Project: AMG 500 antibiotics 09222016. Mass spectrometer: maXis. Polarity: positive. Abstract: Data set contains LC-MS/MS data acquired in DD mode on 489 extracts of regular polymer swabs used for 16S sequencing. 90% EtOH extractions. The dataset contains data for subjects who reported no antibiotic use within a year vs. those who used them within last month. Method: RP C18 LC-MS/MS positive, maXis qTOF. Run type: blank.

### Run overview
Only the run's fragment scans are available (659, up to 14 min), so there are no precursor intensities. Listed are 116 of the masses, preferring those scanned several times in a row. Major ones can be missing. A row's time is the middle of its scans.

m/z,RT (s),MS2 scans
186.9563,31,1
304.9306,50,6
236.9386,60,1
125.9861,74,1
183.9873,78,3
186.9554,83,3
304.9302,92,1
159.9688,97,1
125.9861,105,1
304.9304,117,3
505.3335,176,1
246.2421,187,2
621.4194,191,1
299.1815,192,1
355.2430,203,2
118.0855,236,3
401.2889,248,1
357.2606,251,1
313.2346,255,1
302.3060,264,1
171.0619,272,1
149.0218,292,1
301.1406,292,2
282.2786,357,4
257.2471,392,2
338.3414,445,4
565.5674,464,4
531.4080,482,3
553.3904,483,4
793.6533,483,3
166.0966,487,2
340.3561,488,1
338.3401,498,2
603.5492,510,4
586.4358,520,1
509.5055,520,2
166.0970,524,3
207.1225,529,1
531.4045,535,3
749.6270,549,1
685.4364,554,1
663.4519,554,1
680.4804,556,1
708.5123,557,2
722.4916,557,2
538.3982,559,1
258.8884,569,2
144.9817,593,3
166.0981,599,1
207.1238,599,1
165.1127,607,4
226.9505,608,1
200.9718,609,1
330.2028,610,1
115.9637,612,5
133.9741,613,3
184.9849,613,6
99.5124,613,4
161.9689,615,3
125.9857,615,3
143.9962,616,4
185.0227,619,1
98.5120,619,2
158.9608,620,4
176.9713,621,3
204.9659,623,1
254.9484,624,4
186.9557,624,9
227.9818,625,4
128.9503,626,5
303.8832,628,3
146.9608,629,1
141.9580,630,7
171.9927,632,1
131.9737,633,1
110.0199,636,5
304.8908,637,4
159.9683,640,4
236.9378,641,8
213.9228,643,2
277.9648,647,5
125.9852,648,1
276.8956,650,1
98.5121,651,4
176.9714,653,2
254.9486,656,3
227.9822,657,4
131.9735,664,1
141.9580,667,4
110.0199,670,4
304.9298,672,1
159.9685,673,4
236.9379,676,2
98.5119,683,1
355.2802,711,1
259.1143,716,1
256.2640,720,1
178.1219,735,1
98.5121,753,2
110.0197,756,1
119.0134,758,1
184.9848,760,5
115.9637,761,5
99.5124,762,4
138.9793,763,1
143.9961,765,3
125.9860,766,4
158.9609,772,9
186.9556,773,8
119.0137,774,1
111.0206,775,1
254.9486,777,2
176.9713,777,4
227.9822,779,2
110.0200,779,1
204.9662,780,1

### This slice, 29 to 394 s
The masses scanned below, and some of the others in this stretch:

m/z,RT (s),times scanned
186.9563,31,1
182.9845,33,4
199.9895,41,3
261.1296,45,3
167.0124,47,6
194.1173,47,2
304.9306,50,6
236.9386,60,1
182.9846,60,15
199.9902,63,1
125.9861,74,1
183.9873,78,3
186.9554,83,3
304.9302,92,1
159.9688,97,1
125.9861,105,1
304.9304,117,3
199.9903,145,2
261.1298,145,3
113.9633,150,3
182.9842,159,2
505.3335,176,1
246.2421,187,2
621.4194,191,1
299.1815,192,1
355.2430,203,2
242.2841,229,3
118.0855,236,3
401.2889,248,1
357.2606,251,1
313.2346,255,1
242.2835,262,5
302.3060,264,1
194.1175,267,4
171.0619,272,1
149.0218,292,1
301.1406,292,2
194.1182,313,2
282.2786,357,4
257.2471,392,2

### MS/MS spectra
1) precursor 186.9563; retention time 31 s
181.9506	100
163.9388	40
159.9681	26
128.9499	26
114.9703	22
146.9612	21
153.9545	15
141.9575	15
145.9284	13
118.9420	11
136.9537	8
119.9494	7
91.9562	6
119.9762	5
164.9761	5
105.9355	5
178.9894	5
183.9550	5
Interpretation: Likely inorganic or metal-containing ion. Confidence 0.80.

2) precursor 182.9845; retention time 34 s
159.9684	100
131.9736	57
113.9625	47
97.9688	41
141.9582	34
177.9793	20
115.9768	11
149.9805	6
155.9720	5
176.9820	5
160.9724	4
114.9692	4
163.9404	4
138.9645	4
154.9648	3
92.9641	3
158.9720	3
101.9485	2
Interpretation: Likely inorganic or metal-containing ion. Confidence 0.80.

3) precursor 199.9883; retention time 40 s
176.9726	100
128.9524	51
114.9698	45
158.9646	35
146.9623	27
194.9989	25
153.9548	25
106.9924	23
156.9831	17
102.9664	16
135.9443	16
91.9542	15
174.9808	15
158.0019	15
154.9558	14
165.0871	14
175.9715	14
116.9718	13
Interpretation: Likely inorganic or metal-containing ion. Confidence 0.80.

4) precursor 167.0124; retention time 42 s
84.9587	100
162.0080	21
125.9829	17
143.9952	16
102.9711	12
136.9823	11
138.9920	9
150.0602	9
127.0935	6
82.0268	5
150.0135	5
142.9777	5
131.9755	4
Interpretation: Likely inorganic or metal-containing ion. Confidence 0.80.

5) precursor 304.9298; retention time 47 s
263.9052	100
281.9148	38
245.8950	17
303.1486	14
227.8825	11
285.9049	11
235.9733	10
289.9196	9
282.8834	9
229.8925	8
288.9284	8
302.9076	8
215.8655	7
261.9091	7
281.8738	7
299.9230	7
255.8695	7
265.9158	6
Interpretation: Likely inorganic or metal-containing ion. A better scan would help confirm this. Confidence 0.71.

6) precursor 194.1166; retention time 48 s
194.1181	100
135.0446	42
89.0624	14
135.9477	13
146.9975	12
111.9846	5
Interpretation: Best ion formula, uncertain: C11H16NO2+.

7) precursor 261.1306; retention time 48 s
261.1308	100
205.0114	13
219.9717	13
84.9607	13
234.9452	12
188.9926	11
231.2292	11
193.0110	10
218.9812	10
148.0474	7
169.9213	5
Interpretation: Best ion formula, uncertain: C10H22NaO6+. This ion alone may not settle the call.

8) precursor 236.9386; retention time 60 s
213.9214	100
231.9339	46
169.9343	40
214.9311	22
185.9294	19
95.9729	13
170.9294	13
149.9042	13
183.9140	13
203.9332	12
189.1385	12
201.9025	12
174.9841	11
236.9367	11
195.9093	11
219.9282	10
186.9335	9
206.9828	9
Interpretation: Likely inorganic or metal-containing ion. Confidence 0.80.

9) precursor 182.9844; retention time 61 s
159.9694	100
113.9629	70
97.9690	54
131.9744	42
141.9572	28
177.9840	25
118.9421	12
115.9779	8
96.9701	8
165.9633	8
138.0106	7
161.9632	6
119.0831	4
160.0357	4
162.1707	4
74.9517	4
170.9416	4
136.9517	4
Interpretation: Likely inorganic or metal-containing ion. Confidence 0.80.

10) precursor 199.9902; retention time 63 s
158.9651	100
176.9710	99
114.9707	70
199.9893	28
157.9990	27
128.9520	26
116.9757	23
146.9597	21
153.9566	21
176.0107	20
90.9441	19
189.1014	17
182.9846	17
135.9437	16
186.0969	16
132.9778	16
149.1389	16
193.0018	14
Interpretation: Likely inorganic or metal-containing ion. Confidence 0.80.

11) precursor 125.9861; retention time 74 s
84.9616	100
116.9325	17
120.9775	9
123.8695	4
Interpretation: Probably not a sample metabolite as such: calcium adduct ion, CaC3H4NO2+. A better scan would help confirm this. Confidence 0.84.

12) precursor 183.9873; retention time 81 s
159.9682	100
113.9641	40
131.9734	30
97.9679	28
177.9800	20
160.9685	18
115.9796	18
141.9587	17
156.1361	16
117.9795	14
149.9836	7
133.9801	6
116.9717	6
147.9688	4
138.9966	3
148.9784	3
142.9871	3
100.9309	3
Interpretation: Likely inorganic or metal-containing ion. Confidence 0.80.

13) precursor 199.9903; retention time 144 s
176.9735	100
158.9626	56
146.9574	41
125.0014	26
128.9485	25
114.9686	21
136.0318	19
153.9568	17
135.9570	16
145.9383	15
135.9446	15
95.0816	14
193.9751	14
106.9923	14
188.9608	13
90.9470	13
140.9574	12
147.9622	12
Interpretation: Likely inorganic or metal-containing ion. Confidence 0.80.

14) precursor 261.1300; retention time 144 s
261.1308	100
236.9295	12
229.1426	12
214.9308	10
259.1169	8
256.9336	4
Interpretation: Best ion formula, uncertain: C10H22NaO6+. This ion alone may not settle the call.

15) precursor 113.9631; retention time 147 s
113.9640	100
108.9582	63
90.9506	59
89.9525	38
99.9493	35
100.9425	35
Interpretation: Probably not a sample metabolite as such: iron adduct ion, FeC2H4NO+. A better scan would help confirm this. Confidence 0.94.

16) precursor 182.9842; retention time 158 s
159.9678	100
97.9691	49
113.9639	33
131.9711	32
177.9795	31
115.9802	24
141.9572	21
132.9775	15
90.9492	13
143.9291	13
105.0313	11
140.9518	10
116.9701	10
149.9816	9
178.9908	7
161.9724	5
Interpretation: Likely inorganic or metal-containing ion. Confidence 0.80.

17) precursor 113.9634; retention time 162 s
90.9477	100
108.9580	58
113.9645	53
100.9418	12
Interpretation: Probably not a sample metabolite as such: iron adduct ion, FeC2H4NO+. A better scan would help confirm this. Confidence 0.93.

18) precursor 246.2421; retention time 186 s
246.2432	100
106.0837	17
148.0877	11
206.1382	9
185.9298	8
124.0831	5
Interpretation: Best ion formula, uncertain: C14H32NO2+.

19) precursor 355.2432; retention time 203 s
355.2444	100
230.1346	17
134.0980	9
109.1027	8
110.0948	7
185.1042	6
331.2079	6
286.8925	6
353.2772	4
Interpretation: Best ion formula, uncertain: C18H36NaO5+. This ion alone may not settle the call.

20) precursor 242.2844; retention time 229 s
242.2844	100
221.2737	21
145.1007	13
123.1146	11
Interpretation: Ion formula C16H36N+; adduct and structure open.

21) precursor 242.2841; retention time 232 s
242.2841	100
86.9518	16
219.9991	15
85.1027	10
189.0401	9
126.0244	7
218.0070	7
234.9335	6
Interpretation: Ion formula C16H36N+; adduct and structure open.

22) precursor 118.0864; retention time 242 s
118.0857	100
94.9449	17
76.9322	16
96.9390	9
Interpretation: Ion formula C5H12NO2+; adduct and structure open.

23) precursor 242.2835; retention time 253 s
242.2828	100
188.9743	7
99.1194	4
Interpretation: Best ion formula, uncertain: C16H36N+. A better scan would help confirm this.

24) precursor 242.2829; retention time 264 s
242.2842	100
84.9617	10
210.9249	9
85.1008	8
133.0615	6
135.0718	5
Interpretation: Best ion formula, uncertain: C16H36N+. A better scan would help confirm this.

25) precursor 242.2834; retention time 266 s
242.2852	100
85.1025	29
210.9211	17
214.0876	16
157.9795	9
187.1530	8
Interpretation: Best ion formula, uncertain: C16H36N+. A better scan would help confirm this.

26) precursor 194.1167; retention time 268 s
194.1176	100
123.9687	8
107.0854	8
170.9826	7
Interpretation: Best ion formula, uncertain: C11H16NO2+. A better scan would help confirm this.

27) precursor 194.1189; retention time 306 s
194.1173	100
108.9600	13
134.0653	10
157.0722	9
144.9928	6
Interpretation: Best ion formula, uncertain: C11H16NO2+. A better scan would help confirm this.

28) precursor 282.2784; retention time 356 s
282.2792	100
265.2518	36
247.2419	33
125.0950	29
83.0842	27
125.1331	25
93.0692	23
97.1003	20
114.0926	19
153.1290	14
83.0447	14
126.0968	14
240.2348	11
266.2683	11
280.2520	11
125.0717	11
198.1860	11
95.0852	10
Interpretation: C18H36NO+; most likely C18H35NO as [M+H]+. No structure assigned.

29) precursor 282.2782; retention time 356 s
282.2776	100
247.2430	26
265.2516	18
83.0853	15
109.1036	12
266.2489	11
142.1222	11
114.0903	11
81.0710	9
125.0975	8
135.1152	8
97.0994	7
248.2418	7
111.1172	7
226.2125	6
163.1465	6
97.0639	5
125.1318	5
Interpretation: A weak lead: FA 18:1 amide, C18H35NO, [M+H]+.

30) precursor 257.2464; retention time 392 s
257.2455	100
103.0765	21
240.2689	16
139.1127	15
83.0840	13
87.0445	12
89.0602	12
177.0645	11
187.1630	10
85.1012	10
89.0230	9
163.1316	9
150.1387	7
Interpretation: Ion formula C16H33O2+; adduct and structure open. A better scan would help confirm this.

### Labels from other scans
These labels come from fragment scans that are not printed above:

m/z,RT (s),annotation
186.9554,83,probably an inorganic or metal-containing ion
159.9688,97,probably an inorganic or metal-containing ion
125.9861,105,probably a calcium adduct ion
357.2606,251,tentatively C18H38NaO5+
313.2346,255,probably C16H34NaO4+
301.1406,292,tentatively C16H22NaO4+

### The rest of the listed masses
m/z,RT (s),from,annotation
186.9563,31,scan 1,probably an inorganic or metal-containing ion
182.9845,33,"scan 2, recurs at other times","probably an inorganic or metal-containing ion (perhaps background, or a peak's tail)"
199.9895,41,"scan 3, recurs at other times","probably an inorganic or metal-containing ion (perhaps background, or a peak's tail)"
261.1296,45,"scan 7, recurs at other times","tentatively C10H22NaO6+ (perhaps background, or a peak's tail)"
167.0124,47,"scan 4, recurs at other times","probably an inorganic or metal-containing ion (perhaps background, or a peak's tail)"
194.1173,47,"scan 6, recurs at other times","tentatively C11H16NO2+ (perhaps background, or a peak's tail)"
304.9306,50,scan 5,probably an inorganic or metal-containing ion
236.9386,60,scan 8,probably an inorganic or metal-containing ion
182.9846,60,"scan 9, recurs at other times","probably an inorganic or metal-containing ion (perhaps background, or a peak's tail)"
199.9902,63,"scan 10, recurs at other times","probably an inorganic or metal-containing ion (perhaps background, or a peak's tail)"
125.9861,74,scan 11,probably a calcium adduct ion
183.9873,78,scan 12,probably an inorganic or metal-containing ion
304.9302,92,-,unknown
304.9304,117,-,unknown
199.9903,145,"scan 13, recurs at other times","probably an inorganic or metal-containing ion (perhaps background, or a peak's tail)"
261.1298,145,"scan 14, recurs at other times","tentatively C10H22NaO6+ (perhaps background, or a peak's tail)"
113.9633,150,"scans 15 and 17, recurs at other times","probably an iron adduct ion (perhaps background, or a peak's tail)"
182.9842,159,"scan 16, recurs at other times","probably an inorganic or metal-containing ion (perhaps background, or a peak's tail)"
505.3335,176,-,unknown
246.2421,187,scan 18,tentatively C14H32NO2+
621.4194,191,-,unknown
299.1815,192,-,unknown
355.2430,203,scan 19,tentatively C18H36NaO5+
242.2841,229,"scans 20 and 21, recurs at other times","probably C16H36N+ (perhaps background, or a peak's tail)"
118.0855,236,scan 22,probably C5H12NO2+
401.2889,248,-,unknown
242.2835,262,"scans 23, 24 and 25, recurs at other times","tentatively C16H36N+ (perhaps background, or a peak's tail)"
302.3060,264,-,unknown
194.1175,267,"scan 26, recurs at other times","tentatively C11H16NO2+ (perhaps background, or a peak's tail)"
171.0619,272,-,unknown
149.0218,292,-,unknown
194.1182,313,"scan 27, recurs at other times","tentatively C11H16NO2+ (perhaps background, or a peak's tail)"
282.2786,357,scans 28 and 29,"tentatively FA 18:1 amide, C18H35NO [M+H]+, usually a lab contaminant"
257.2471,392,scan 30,probably C16H33O2+